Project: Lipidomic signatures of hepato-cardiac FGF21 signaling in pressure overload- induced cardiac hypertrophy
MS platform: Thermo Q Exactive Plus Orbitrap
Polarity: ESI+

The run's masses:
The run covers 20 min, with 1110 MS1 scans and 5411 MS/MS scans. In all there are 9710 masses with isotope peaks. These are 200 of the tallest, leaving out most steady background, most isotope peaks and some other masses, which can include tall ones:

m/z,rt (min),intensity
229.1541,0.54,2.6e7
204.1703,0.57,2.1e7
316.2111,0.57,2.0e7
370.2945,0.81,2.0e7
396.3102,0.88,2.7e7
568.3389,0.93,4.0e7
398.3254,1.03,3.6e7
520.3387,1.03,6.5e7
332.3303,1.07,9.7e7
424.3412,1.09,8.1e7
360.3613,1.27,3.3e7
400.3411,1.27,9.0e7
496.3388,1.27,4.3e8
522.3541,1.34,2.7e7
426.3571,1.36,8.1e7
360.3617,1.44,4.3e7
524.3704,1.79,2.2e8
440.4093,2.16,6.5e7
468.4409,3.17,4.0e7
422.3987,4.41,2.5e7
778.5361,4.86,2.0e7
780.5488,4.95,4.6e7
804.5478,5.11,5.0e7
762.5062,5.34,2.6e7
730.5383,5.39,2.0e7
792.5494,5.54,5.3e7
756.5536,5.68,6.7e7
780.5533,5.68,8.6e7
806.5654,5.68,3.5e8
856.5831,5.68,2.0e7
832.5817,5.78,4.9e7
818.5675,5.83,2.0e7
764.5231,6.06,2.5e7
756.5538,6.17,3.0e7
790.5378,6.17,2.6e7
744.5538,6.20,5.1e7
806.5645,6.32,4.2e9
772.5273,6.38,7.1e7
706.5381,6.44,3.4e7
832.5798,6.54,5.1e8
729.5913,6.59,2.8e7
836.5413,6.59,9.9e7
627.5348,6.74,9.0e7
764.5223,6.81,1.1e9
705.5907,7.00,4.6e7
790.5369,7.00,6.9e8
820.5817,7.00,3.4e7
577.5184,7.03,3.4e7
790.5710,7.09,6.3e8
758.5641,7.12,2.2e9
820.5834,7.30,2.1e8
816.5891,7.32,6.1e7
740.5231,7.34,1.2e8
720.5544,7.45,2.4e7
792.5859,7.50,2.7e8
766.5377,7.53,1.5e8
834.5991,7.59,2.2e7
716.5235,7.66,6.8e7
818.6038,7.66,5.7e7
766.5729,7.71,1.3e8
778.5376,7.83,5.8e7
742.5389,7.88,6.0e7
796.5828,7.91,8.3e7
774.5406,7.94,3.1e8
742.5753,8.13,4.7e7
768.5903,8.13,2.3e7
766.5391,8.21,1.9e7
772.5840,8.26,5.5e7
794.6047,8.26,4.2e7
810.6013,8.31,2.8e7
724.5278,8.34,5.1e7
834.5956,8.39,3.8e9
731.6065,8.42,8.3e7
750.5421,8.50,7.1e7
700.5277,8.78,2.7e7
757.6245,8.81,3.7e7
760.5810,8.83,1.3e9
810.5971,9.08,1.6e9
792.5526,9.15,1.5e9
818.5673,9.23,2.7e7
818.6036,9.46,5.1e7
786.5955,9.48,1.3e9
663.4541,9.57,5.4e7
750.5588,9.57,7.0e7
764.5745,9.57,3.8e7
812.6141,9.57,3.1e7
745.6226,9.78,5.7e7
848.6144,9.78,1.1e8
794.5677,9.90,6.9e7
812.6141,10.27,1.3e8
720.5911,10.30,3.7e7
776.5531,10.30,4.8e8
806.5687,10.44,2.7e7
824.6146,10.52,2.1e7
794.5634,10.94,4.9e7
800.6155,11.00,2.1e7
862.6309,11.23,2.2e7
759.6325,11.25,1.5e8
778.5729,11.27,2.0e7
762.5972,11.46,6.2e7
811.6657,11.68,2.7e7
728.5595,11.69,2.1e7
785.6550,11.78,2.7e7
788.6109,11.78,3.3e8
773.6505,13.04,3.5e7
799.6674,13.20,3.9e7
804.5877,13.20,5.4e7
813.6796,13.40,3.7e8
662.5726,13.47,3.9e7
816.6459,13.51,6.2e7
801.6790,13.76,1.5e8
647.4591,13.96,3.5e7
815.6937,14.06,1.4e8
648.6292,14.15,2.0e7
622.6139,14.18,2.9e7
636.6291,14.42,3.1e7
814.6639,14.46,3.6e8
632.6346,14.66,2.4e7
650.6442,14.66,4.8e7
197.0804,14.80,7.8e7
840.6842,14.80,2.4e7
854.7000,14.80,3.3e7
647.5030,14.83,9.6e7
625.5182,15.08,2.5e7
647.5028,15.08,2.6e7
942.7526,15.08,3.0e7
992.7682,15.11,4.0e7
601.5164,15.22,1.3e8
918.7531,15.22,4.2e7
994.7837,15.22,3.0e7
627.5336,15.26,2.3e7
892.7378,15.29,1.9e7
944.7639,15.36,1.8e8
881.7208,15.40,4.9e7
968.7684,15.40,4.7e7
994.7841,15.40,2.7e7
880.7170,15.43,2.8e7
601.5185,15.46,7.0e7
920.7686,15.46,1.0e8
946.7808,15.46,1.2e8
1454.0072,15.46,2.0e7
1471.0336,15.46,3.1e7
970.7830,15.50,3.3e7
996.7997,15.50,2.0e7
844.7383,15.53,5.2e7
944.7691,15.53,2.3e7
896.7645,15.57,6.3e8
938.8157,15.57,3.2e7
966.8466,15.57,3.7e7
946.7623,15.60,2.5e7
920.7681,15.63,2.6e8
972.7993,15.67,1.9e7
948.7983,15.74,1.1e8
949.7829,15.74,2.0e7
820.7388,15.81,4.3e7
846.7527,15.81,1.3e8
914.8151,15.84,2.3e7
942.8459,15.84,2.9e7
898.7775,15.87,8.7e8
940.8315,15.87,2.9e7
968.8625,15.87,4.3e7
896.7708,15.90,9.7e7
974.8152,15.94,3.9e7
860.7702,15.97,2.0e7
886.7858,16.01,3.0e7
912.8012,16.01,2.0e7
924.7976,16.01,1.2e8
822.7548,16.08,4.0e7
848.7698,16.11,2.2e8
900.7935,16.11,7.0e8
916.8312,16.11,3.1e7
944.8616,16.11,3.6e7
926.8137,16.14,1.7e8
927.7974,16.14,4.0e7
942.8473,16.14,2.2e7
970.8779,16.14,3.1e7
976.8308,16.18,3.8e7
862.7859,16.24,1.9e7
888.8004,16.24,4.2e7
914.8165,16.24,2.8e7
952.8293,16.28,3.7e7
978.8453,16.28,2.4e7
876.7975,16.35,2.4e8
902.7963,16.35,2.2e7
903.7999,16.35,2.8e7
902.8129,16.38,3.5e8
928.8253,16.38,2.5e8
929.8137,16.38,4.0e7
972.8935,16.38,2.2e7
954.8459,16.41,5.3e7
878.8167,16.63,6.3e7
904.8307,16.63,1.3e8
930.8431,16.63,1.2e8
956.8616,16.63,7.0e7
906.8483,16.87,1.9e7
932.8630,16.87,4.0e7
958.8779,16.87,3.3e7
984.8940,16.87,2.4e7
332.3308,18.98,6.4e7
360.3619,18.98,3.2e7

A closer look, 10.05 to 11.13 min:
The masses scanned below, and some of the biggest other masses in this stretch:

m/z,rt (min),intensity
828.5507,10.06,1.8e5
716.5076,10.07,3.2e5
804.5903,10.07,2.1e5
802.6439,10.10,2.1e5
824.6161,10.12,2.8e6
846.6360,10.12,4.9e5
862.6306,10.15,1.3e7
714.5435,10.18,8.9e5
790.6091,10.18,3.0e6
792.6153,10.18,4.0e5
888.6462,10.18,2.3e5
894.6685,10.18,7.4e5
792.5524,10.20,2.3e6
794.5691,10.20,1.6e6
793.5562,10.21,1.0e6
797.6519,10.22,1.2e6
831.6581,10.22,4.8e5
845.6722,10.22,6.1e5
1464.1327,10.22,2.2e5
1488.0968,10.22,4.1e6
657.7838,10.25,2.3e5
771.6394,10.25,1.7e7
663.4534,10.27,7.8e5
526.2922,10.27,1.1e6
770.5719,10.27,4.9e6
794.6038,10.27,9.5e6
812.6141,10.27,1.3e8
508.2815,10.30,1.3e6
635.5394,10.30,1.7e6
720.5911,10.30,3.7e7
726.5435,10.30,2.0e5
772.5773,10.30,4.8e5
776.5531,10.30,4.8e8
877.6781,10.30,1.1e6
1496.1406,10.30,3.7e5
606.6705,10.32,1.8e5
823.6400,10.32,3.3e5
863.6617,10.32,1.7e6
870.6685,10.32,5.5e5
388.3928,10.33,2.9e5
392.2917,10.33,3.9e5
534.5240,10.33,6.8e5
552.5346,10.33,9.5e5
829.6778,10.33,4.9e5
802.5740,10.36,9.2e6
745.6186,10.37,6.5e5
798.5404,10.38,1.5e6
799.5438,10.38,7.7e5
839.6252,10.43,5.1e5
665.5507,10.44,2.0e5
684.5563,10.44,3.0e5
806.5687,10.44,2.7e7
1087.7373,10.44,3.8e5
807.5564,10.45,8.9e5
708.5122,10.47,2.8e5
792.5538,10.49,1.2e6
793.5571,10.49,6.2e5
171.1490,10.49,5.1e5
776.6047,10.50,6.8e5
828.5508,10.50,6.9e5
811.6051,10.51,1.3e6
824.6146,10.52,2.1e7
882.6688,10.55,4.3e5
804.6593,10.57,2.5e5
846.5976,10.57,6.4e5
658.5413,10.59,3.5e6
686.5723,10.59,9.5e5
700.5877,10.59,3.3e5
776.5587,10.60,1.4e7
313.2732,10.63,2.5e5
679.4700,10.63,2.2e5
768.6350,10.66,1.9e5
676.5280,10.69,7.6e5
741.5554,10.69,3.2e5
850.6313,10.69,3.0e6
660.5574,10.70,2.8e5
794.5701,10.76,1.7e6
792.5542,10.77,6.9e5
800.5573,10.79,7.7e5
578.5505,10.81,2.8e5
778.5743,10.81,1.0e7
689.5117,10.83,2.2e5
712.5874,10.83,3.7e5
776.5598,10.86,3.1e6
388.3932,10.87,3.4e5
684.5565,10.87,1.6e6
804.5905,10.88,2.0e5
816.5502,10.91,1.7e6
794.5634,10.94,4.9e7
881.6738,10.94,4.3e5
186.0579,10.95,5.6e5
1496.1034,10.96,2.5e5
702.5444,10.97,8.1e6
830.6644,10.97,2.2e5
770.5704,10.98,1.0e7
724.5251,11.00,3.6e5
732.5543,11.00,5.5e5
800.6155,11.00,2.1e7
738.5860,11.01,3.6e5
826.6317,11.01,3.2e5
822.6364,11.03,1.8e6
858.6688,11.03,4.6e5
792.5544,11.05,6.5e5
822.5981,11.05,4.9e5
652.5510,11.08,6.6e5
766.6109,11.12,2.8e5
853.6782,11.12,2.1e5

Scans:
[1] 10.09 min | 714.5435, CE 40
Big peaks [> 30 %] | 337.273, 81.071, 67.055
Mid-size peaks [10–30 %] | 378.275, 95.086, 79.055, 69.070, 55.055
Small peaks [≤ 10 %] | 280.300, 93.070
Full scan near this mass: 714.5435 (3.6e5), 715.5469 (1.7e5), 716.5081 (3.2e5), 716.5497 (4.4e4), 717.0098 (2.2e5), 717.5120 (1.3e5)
Composition C40H77NO7P+; not identified further. Likely class: Glycerophospholipids.
Peaks: 55.055 = C4H7+; 67.055 = C5H7+; 69.070 = C5H9+; 79.055 = C6H7+; 81.071 = C6H9+; 93.070 = C7H9+; 95.086 = C7H11+; 280.300 = C19H38N+; 337.273 = C21H37O3+; 378.275 = C23H38O4+•

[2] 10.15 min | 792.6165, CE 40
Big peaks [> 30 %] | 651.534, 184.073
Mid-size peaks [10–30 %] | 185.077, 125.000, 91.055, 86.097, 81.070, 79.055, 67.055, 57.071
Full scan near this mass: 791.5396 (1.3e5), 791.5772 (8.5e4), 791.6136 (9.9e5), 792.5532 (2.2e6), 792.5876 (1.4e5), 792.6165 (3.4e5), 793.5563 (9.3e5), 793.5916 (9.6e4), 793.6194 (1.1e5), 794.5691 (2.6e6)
Low-mass fragments fit 91.055 C7H7+, 86.097 C5H12N+, 81.070 C6H9+, 79.055 C6H7+, 67.055 C5H7+, 57.071 C4H9+. Often a marker: 91.055 (benzyl or tropylium); isomers are possible. No confident formula. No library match. The spectrum may be mixed.

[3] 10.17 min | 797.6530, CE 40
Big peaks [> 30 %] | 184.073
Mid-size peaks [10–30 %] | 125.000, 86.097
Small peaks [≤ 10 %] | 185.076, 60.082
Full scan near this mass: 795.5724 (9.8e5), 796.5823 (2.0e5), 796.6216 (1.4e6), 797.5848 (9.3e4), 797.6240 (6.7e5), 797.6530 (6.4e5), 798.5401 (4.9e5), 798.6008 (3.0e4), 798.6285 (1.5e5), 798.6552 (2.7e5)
Lipid SM 41:3;O2 (C46H89N2O6P, [M+H]+); chains and positions are not fixed.
Peaks: 60.082 = C3H10N+; 86.097 = C5H12N+; 125.000 = C2H6O4P+

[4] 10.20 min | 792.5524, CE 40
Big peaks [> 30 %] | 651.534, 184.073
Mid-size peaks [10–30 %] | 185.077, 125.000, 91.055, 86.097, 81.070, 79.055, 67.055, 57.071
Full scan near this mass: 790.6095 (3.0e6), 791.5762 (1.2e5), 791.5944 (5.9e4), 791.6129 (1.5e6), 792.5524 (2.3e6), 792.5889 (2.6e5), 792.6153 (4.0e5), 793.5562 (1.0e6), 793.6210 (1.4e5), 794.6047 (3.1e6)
Ion formula probably C45H79NO8P+.
Peaks: 57.071 = C4H9+; 67.055 = C5H7+; 79.055 = C6H7+; 81.070 = C6H9+; 86.097 = C5H12N+; 91.055 = C7H7+; 125.000 = C2H6O4P+

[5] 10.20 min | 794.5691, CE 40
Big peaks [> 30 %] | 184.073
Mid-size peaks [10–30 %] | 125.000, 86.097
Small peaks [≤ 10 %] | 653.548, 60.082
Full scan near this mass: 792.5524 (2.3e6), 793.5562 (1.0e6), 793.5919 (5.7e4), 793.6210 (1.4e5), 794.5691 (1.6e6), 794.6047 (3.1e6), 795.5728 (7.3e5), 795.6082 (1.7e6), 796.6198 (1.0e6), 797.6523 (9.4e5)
Ion formula probably C45H81NO8P+. The spectrum may be mixed.
Peaks: 60.082 = C3H10N+; 86.097 = C5H12N+; 125.000 = C2H6O4P+

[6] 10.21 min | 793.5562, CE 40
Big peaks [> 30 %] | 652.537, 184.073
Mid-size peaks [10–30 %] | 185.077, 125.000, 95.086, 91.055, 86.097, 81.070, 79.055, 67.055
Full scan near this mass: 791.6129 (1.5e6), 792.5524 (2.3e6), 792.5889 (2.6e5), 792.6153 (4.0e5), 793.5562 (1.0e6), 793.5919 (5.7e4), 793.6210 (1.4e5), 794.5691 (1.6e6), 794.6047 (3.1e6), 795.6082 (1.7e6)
Ion formula probably C45H79NO8P+. Likely class: Glycerophospholipids. What was isolated is the M+1 isotope of that ion.

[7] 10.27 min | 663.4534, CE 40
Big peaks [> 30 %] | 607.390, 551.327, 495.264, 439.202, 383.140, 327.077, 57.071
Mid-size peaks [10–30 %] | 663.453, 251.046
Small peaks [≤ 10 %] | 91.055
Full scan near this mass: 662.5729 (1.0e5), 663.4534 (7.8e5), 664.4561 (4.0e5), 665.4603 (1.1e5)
Low-mass fragments fit 91.055 C7H7+, 57.071 C4H9+. No confident formula. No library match.

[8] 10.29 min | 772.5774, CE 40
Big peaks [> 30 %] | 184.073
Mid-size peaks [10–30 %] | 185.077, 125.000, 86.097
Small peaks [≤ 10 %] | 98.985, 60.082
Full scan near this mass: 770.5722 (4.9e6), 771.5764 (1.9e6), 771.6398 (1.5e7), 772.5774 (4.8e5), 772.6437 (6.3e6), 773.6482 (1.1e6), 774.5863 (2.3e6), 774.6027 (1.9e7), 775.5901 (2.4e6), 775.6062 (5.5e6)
Ion formula probably C43H83NO8P+.
Peaks: 60.082 = C3H10N+; 86.097 = C5H12N+; 98.985 = H4O4P+; 125.000 = C2H6O4P+

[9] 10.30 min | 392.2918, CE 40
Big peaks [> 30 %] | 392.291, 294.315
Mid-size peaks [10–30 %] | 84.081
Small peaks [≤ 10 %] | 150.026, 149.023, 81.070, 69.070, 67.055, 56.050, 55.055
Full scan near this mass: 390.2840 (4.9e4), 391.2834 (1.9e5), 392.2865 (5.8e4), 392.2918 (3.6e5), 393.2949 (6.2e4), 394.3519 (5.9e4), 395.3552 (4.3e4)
Composition C20H43NO4P+; not identified further.
Peaks: 55.055 = C4H7+; 56.050 = C3H6N+; 67.055 = C5H7+; 69.070 = C5H9+; 81.070 = C6H9+; 84.081 = C5H10N+; 294.315 = C20H40N+ (H3PO4 lost); 392.291 = C20H43NO4P+ precursor

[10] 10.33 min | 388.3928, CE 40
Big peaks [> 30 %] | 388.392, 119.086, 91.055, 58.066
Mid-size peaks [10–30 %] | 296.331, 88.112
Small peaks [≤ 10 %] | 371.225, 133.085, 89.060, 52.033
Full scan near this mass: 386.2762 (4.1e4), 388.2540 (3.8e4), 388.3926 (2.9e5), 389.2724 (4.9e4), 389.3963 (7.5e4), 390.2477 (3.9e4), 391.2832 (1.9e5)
Likely N-Benzyldimethylstearyl ammonium, CCCCCCCCCCCCCCCCCC[N+](C)(C)Cc1ccccc1 or a close isomer (C27H50N, [M]+).
Peaks: 58.066 = C3H8N+; 88.112 = C5H14N+; 91.055 = C7H7+; 119.086 = C9H11+; 296.331 = C20H42N+ (C7H8 lost); 388.392 = C27H50N+ precursor

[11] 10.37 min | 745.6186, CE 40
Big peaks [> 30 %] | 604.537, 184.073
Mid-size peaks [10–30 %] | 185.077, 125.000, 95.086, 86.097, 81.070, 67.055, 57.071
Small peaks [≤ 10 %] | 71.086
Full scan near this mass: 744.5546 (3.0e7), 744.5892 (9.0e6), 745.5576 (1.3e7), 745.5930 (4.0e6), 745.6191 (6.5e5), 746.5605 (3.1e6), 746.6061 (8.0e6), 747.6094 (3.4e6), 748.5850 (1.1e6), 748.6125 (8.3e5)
Probably SM 37:1;O2, C42H85N2O6P, as [M+H]+. The spectrum may be mixed.
Peaks: 57.071 = C4H9+; 67.055 = C5H7+; 71.086 = C5H11+; 81.070 = C6H9+; 86.097 = C5H12N+; 95.086 = C7H11+; 125.000 = C2H6O4P+

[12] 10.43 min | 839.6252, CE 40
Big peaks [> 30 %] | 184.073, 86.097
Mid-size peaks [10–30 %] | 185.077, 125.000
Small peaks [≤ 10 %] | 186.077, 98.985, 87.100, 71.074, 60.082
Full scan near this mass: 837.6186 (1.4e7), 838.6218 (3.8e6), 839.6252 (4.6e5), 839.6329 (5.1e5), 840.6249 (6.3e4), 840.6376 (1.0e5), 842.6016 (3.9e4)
Ion formula probably C45H89N2NaO8P+. This ion alone may not settle the call.
Peaks: 60.082 = C3H10N+; 86.097 = C5H12N+

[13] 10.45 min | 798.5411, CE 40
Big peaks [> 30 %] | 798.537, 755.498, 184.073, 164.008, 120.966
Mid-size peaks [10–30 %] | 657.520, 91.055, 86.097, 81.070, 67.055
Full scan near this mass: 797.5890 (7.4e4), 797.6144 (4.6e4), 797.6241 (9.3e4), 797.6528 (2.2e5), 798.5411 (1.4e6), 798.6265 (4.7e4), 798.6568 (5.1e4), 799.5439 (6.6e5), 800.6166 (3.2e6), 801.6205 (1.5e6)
Low-mass fragments fit 91.055 C7H7+, 86.097 C5H12N+, 81.070 C6H9+, 67.055 C5H7+. Often a marker: 91.055 (benzyl or tropylium); isomers are possible. No confident formula. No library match.

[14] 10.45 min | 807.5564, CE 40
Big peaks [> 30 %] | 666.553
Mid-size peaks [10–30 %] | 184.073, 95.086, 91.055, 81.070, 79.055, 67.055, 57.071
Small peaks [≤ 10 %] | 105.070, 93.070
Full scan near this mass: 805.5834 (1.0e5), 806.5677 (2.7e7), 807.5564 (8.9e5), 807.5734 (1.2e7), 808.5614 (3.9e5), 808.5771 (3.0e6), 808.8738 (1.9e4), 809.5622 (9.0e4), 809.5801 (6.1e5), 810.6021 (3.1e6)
Low-mass fragments fit 105.070 C8H9+, 95.086 C7H11+, 93.070 C7H9+, 91.055 C7H7+, 81.070 C6H9+, 79.055 C6H7+, 67.055 C5H7+, 57.071 C4H9+. Often a marker: 91.055 (benzyl or tropylium); isomers are possible. No confident formula. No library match. The spectrum may be mixed.

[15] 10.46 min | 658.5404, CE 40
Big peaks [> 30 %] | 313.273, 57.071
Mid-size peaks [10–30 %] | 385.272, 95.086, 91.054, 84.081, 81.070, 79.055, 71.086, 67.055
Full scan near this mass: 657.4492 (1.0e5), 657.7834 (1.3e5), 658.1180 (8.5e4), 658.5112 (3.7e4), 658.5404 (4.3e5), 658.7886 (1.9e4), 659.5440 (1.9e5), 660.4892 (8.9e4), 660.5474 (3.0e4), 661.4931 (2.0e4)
Composition C41H72NO5+; not identified further.
Peaks: 57.071 = C4H9+; 67.055 = C5H7+; 71.086 = C5H11+; 79.055 = C6H7+; 81.070 = C6H9+; 91.054 = C7H7+; 95.086 = C7H11+; 313.273 = C19H37O3+

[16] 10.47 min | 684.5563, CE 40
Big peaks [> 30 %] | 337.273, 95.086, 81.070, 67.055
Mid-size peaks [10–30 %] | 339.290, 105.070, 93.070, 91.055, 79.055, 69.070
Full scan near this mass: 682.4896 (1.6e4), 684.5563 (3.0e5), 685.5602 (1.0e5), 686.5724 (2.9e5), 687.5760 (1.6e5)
C43H74NO5+; most likely C43H70O5 as [M+NH4]+. No structure assigned. Likely class: Glycerolipids.
Peaks: 67.055 = C5H7+; 69.070 = C5H9+; 79.055 = C6H7+; 81.070 = C6H9+; 91.055 = C7H7+; 93.070 = C7H9+; 95.086 = C7H11+; 105.070 = C8H9+; 337.273 = C21H37O3+; 339.290 = C21H39O3+

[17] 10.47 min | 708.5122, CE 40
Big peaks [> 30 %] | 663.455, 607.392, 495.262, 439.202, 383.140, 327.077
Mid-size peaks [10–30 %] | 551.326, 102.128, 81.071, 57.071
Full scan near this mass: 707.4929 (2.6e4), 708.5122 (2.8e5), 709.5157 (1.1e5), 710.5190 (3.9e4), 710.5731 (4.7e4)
Precursor loses C2H7N to 663.455. Low-mass fragments fit 102.128 C6H16N+, 81.071 C6H9+, 57.071 C4H9+. No confident formula. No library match.

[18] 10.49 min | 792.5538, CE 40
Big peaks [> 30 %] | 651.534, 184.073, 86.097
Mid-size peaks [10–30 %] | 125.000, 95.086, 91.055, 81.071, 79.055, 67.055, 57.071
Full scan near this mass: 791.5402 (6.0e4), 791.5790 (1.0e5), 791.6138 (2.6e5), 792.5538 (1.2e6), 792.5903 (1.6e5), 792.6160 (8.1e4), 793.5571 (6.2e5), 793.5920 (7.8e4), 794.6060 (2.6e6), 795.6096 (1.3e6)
Ion formula probably C45H79NO8P+. Likely class: Glycerophospholipids.
Peaks: 57.071 = C4H9+; 67.055 = C5H7+; 79.055 = C6H7+; 81.071 = C6H9+; 86.097 = C5H12N+; 91.055 = C7H7+; 95.086 = C7H11+; 125.000 = C2H6O4P+

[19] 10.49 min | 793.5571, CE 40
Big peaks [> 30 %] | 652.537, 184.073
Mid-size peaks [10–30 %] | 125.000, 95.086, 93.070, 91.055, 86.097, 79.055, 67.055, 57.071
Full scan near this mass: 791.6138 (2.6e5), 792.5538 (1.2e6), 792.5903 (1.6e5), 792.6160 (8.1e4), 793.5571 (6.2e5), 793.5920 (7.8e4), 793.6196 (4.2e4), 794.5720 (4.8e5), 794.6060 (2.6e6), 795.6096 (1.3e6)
Ion formula probably C45H79NO8P+. What was isolated is the M+1 isotope of that ion.

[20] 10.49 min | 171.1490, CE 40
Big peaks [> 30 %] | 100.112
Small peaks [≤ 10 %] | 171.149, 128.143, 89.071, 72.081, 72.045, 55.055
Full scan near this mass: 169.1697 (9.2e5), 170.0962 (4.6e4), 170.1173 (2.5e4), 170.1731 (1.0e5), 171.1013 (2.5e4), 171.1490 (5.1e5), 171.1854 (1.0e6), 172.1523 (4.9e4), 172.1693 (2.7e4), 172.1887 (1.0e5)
C9H19N2O+; most likely C9H18N2O as [M+H]+. No structure assigned. The spectrum may be mixed.
Peaks: 55.055 = C4H7+ (C5H12N2O lost); 72.045 = C3H6NO+ (C6H13N lost); 72.081 = C4H10N+ (C5H9NO lost); 89.071 = C3H9N2O+ (C6H10 lost); 100.112 = C6H14N+ (C3H5NO lost); 128.143 = C8H18N+ (HNCO lost); 171.149 = C9H19N2O+ precursor
Possible structures for C9H18N2O [M+H]+ (probability): 0.21 2-amino-N-cyclohexylpropanamide, CC(N)C(=O)NC1CCCCC1; 0.79 something else

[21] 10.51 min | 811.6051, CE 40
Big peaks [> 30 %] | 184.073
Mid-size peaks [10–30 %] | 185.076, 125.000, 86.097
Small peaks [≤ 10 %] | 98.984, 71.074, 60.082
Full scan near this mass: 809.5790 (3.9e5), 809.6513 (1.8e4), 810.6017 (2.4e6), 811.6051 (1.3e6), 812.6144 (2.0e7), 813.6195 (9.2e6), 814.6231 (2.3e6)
Probably PC 38:4, C46H84NO8P, as [M+H]+. What was isolated is the M+1 isotope of that ion.

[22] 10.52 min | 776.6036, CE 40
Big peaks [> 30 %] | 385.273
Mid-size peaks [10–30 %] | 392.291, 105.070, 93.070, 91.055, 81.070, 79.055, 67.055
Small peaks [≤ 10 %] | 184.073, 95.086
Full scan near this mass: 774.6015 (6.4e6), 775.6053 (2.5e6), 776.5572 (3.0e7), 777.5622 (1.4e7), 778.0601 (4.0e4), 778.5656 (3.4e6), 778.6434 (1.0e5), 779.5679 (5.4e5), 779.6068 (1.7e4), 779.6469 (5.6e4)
Low-mass fragments fit 105.070 C8H9+, 95.086 C7H11+, 93.070 C7H9+, 91.055 C7H7+, 81.070 C6H9+, 79.055 C6H7+, 67.055 C5H7+. Often a marker: 91.055 (benzyl or tropylium); isomers are possible. No confident formula. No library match. The spectrum may be mixed.

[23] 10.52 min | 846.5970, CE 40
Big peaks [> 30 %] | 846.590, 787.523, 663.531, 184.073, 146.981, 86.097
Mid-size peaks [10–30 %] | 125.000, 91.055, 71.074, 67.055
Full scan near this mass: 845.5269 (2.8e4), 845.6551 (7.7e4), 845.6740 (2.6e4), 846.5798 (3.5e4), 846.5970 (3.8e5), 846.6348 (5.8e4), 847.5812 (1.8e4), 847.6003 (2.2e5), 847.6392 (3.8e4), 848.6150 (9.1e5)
Composition C47H86NNaO8P+; not identified further.
Peaks: 67.055 = C5H7+; 86.097 = C5H12N+; 91.055 = C7H7+; 146.981 = C2H5NaO4P+; 787.523 = C44H77NaO8P+ (C3H9N lost)

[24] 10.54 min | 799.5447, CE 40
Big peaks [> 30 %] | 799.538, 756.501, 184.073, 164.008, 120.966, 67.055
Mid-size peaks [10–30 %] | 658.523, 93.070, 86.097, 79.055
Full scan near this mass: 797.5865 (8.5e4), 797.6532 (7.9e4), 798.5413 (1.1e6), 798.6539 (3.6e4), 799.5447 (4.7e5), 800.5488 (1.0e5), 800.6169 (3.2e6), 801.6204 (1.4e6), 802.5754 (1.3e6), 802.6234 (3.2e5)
Ion formula probably C45H78NNaO7P+. What was isolated is the M+1 isotope of that ion.

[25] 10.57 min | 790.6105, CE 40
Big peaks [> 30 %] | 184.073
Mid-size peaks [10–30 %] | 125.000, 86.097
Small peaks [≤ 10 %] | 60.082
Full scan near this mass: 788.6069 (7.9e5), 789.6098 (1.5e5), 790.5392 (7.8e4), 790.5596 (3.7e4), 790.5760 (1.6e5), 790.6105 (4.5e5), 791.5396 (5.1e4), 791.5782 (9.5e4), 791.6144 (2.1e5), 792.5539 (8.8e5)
Ion formula probably C45H86NNaO6P+. This ion alone may not settle the call.
Peaks: 60.082 = C3H10N+; 86.097 = C5H12N+

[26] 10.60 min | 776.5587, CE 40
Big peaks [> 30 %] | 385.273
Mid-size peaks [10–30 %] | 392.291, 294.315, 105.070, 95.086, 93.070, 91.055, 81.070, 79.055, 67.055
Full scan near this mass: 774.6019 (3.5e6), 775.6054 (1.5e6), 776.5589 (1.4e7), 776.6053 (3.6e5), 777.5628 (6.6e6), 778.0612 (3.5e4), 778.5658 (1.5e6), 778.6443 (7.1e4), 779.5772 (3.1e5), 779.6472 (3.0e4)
Ion formula probably C45H79NO7P+.
Peaks: 67.055 = C5H7+; 79.055 = C6H7+; 81.070 = C6H9+; 91.055 = C7H7+; 93.070 = C7H9+; 95.086 = C7H11+; 105.070 = C8H9+; 294.315 = C20H40N+; 392.291 = C20H43NO4P+

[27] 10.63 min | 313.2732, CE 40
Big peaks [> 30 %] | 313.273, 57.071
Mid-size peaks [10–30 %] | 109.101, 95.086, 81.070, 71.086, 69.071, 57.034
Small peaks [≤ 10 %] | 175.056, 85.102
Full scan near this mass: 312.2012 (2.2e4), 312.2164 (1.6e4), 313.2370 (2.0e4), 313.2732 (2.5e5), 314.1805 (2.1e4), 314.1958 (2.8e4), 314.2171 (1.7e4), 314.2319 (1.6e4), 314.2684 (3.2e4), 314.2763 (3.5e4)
Probably MG 16:0, C19H38O4, as [M+H-H2O]+.
Peaks: 57.034 = C3H5O+; 57.071 = C4H9+; 69.071 = C5H9+; 71.086 = C5H11+; 81.070 = C6H9+; 85.102 = C6H13+; 95.086 = C7H11+; 109.101 = C8H13+; 313.273 = C19H37O3+ precursor

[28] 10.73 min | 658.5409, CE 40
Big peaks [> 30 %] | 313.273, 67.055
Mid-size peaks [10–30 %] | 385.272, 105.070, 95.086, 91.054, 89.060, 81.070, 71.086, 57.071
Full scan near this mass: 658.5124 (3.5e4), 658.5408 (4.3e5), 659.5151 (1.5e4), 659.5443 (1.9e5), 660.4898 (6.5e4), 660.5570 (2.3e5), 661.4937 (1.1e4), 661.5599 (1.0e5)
C41H72NO5+; most likely C41H68O5 as [M+NH4]+. No structure assigned.
Peaks: 57.071 = C4H9+; 67.055 = C5H7+; 71.086 = C5H11+; 81.070 = C6H9+; 91.054 = C7H7+; 95.086 = C7H11+; 105.070 = C8H9+; 313.273 = C19H37O3+; 385.272 = C25H37O3+

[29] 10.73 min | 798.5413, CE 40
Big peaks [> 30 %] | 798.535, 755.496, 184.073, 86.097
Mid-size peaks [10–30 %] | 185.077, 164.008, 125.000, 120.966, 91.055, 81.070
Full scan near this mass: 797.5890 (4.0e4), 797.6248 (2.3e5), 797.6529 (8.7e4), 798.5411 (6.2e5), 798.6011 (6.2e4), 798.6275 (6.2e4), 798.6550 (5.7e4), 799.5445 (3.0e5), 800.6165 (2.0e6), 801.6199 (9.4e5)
Ion formula probably C45H78NNaO7P+. A better scan would help confirm this.
Peaks: 81.070 = C6H9+; 86.097 = C5H12N+; 91.055 = C7H7+; 164.008 = C2H8NNaO4P+; 755.496 = C43H73NaO7P+ (C2H5N lost); 798.535 = C45H78NNaO7P+ precursor

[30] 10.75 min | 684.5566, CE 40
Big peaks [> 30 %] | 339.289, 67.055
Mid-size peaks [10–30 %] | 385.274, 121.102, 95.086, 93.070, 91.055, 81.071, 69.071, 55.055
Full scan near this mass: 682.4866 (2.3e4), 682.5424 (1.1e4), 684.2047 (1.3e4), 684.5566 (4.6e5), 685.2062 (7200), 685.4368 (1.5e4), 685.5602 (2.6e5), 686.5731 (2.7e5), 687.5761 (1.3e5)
Ion formula probably C43H74NO5+.
Peaks: 55.055 = C4H7+; 67.055 = C5H7+; 69.071 = C5H9+; 81.071 = C6H9+; 91.055 = C7H7+; 93.070 = C7H9+; 95.086 = C7H11+; 121.102 = C9H13+; 339.289 = C21H39O3+; 385.274 = C25H37O3+

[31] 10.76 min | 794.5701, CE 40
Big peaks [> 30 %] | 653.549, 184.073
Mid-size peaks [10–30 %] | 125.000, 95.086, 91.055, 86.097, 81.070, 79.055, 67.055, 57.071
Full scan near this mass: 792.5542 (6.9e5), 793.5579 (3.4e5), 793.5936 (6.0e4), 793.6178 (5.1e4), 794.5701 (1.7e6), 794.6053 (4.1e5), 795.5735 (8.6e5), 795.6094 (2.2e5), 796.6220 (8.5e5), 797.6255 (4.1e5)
Composition C45H81NO8P+; not identified further.
Peaks: 57.071 = C4H9+; 67.055 = C5H7+; 79.055 = C6H7+; 81.070 = C6H9+; 86.097 = C5H12N+; 91.055 = C7H7+; 95.086 = C7H11+; 125.000 = C2H6O4P+

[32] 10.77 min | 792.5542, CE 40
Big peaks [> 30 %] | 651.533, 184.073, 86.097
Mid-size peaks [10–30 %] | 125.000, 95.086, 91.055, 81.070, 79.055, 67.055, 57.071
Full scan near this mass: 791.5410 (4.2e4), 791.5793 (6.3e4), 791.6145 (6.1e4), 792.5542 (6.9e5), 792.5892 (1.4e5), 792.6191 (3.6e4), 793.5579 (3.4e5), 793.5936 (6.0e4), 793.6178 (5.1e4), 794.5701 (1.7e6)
Ion formula probably C45H79NO8P+.
Peaks: 57.071 = C4H9+; 67.055 = C5H7+; 79.055 = C6H7+; 81.070 = C6H9+; 86.097 = C5H12N+; 91.055 = C7H7+; 95.086 = C7H11+; 125.000 = C2H6O4P+

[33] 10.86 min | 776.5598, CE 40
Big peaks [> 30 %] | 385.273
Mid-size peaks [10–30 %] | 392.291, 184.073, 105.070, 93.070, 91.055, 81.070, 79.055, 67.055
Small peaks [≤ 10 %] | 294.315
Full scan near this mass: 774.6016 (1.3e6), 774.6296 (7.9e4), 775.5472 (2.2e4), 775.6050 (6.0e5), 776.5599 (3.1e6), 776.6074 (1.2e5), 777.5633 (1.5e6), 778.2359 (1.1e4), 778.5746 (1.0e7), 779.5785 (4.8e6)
Ion formula probably C45H79NO7P+.
Peaks: 67.055 = C5H7+; 79.055 = C6H7+; 81.070 = C6H9+; 91.055 = C7H7+; 93.070 = C7H9+; 105.070 = C8H9+; 294.315 = C20H40N+; 392.291 = C20H43NO4P+

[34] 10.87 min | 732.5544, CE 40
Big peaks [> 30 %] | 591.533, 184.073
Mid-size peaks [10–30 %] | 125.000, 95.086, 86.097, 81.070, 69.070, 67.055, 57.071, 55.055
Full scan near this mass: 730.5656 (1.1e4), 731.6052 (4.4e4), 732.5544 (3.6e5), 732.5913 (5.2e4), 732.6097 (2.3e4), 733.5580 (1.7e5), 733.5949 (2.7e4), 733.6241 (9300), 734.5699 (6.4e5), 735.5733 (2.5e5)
Composition C40H79NO8P+; not identified further.
Peaks: 55.055 = C4H7+; 57.071 = C4H9+; 67.055 = C5H7+; 69.070 = C5H9+; 81.070 = C6H9+; 86.097 = C5H12N+; 95.086 = C7H11+; 125.000 = C2H6O4P+; 591.533 = C38H71O4+ (C2H8NO4P lost)

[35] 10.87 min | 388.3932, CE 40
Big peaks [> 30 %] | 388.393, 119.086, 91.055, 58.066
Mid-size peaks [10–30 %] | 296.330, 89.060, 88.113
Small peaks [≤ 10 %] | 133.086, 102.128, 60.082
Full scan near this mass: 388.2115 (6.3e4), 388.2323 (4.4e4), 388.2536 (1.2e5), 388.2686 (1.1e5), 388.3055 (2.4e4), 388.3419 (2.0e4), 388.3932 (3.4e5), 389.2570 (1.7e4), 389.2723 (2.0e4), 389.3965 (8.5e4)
Likely N-Benzyldimethylstearyl ammonium, CCCCCCCCCCCCCCCCCC[N+](C)(C)Cc1ccccc1 or a close isomer (C27H50N, [M]+). The spectrum may be mixed.
Peaks: 58.066 = C3H8N+; 60.082 = C3H10N+; 88.113 = C5H14N+; 91.055 = C7H7+; 102.128 = C6H16N+; 119.086 = C9H11+; 388.393 = C27H50N+ precursor

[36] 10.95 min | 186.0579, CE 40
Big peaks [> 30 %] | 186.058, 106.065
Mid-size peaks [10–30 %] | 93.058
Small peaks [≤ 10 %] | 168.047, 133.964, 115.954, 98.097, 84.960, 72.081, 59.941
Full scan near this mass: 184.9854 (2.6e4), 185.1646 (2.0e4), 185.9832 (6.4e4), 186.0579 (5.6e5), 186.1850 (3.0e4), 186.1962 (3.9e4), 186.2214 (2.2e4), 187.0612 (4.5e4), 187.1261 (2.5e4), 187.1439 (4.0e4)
Ion formula probably C8H12NO2S+. The call may need more than this one scan.
Peaks: 72.081 = C4H10N+ (C4H2O2S lost); 93.058 = C6H7N+•; 98.097 = C6H12N+ (C2O2S lost); 106.065 = C7H8N+ (CH4O2S lost); 168.047 = C8H10NOS+ (H2O lost); 186.058 = C8H12NO2S+ precursor

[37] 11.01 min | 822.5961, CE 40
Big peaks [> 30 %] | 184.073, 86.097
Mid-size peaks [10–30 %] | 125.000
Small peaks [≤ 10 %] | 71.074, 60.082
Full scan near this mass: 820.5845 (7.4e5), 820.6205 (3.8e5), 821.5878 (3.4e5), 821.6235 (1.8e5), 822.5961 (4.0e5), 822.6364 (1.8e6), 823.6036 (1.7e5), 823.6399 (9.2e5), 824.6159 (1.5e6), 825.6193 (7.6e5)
Composition C45H86NNaO8P+; not identified further. This ion alone may not settle the call.
Peaks: 60.082 = C3H10N+; 86.097 = C5H12N+

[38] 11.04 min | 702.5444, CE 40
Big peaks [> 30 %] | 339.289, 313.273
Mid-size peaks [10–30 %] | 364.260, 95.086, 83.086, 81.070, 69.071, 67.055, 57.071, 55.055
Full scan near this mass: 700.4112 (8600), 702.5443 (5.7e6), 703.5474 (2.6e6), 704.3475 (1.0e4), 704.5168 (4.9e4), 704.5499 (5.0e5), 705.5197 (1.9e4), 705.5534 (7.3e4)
Composition C39H77NO7P+; not identified further.
Peaks: 55.055 = C4H7+; 57.071 = C4H9+; 67.055 = C5H7+; 69.071 = C5H9+; 81.070 = C6H9+; 83.086 = C6H11+; 95.086 = C7H11+; 313.273 = C19H37O3+; 339.289 = C21H39O3+; 364.260 = C18H39NO4P+

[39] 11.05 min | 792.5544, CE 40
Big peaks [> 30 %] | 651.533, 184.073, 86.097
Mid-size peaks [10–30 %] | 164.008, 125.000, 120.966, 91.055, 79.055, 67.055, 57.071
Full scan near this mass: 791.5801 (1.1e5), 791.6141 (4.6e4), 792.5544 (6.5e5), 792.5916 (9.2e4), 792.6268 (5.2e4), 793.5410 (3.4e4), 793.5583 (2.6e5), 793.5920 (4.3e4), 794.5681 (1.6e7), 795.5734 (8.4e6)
Ion formula probably C45H79NO8P+.
Peaks: 57.071 = C4H9+; 67.055 = C5H7+; 79.055 = C6H7+; 86.097 = C5H12N+; 91.055 = C7H7+; 125.000 = C2H6O4P+

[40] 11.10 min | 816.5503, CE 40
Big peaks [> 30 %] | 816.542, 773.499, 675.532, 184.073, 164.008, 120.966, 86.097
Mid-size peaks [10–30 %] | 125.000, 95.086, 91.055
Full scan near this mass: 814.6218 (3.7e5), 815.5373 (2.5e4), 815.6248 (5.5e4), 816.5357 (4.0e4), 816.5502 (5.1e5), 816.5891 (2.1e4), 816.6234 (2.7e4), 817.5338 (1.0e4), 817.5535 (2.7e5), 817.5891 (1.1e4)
Ion formula probably C45H80NNaO8P+.
Peaks: 86.097 = C5H12N+; 91.055 = C7H7+; 95.086 = C7H11+; 164.008 = C2H8NNaO4P+; 773.499 = C42H73NNaO8P+•

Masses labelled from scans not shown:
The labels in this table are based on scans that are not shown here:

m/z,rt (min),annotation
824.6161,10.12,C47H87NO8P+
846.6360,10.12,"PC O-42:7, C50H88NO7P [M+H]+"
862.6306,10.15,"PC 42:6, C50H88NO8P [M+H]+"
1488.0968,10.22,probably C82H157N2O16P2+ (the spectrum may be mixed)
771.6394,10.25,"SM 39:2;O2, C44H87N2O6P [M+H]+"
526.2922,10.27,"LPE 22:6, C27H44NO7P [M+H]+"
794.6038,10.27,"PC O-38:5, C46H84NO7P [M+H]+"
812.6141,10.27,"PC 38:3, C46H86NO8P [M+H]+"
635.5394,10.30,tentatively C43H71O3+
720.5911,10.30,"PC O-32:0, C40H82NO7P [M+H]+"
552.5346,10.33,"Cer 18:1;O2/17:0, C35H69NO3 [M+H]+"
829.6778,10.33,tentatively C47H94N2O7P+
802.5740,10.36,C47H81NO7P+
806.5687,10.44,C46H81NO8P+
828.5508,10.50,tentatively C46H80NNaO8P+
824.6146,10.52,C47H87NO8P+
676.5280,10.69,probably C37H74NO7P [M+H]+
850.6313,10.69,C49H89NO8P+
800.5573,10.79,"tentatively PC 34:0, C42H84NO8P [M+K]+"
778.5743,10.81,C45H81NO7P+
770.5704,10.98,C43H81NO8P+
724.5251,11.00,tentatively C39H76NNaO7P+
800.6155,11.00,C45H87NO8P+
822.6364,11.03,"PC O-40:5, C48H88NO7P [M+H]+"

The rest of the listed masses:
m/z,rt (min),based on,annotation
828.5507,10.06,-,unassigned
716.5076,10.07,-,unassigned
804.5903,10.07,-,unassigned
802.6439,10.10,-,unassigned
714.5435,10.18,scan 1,C40H77NO7P+
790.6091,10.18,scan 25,tentatively C45H86NNaO6P+
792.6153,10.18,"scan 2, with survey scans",probably an isotope peak of 790.6091
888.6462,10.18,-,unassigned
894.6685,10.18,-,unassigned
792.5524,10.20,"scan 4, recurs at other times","tentatively C45H79NO8P+ (perhaps background, or a peak's tail)"
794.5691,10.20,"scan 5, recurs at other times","tentatively C45H81NO8P+ (the spectrum may be mixed) (perhaps background, or a peak's tail)"
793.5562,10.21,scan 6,perhaps an isotope peak of C45H79NO8P+
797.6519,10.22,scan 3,"SM 41:3;O2, C46H89N2O6P [M+H]+"
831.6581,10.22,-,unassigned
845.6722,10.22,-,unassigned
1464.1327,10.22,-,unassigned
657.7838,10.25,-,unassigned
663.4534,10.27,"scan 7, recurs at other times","unassigned (perhaps background, or a peak's tail)"
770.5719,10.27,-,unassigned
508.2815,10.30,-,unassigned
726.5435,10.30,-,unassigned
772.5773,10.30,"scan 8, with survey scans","probably an isotope peak of 770.5719, and not the ion that its scan alone suggests"
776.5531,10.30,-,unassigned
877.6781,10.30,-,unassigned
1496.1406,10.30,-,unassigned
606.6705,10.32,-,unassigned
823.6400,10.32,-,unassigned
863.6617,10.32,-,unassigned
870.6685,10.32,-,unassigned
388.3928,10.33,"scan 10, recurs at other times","likely N-Benzyldimethylstearyl ammonium or an isomer, C27H50N [M]+, usually a lab contaminant (perhaps background, or a peak's tail)"
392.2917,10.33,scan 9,C20H43NO4P+
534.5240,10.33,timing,probably [M+H-H2O]+ of the molecule that gives 552.5346 (Cer 18:1;O2/17:0)
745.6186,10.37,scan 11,"likely SM 37:1;O2, C42H85N2O6P [M+H]+ (the spectrum may be mixed)"
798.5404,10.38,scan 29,tentatively C45H78NNaO7P+
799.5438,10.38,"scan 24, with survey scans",probably an isotope peak of 798.5404
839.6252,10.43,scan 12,tentatively C45H89N2NaO8P+
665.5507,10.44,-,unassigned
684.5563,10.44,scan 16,probably C43H70O5 [M+NH4]+
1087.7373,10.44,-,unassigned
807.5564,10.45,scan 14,unassigned
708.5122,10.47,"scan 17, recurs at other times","unassigned (perhaps background, or a peak's tail)"
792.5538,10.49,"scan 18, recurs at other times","tentatively C45H79NO8P+ (perhaps background, or a peak's tail)"
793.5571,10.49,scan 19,perhaps an isotope peak of C45H79NO8P+
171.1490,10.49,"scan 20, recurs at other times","probably C9H18N2O [M+H]+ (the spectrum may be mixed) (perhaps background, or a peak's tail)"
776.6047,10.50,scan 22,unassigned
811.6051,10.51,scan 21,perhaps an isotope peak of C46H85NO8P+
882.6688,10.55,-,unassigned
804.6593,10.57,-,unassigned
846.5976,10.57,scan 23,C47H86NNaO8P+
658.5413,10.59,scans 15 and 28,probably C41H68O5 [M+NH4]+
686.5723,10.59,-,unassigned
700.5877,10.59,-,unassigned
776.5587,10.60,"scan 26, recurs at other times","tentatively C45H79NO7P+ (perhaps background, or a peak's tail)"
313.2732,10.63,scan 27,"likely MG 16:0, C19H38O4 [M+H-H2O]+"
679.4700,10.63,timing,probably [M+K]+ of the molecule that gives 658.5413 (C41H68O5)
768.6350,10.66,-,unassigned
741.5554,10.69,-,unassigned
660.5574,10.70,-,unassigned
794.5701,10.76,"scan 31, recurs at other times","C45H81NO8P+ (perhaps background, or a peak's tail)"
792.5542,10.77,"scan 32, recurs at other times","tentatively C45H79NO8P+ (perhaps background, or a peak's tail)"
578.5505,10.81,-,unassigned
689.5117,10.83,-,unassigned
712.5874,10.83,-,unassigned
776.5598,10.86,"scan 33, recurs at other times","tentatively C45H79NO7P+ (perhaps background, or a peak's tail)"
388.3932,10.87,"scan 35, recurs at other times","likely N-Benzyldimethylstearyl ammonium or an isomer, C27H50N [M]+ (the spectrum may be mixed), usually a lab contaminant (perhaps background, or a peak's tail)"
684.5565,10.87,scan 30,tentatively C43H74NO5+
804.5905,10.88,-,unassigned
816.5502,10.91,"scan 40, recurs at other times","tentatively C45H80NNaO8P+ (perhaps background, or a peak's tail)"
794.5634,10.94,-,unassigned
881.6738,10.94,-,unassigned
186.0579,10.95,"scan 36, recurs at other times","tentatively C8H12NO2S+ (perhaps background, or a peak's tail)"
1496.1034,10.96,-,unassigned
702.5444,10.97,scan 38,C39H77NO7P+
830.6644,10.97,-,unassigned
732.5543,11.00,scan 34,C40H79NO8P+
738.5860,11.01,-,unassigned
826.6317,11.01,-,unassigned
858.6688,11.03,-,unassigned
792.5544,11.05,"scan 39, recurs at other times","tentatively C45H79NO8P+ (perhaps background, or a peak's tail)"
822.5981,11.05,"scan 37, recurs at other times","probably C45H86NNaO8P+ (perhaps background, or a peak's tail)"
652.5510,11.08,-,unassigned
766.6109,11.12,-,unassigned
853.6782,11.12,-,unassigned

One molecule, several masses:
- At 10.33 min, 2 masses probably come from one molecule, Cer 18:1;O2/17:0 (C35H69NO3): 552.5346 [M+H]+ and 534.5240 [M+H-H2O]+.
- At 10.59 min, 2 masses probably come from one molecule, C41H68O5: 658.5413 [M+NH4]+ and 679.4700 [M+K]+.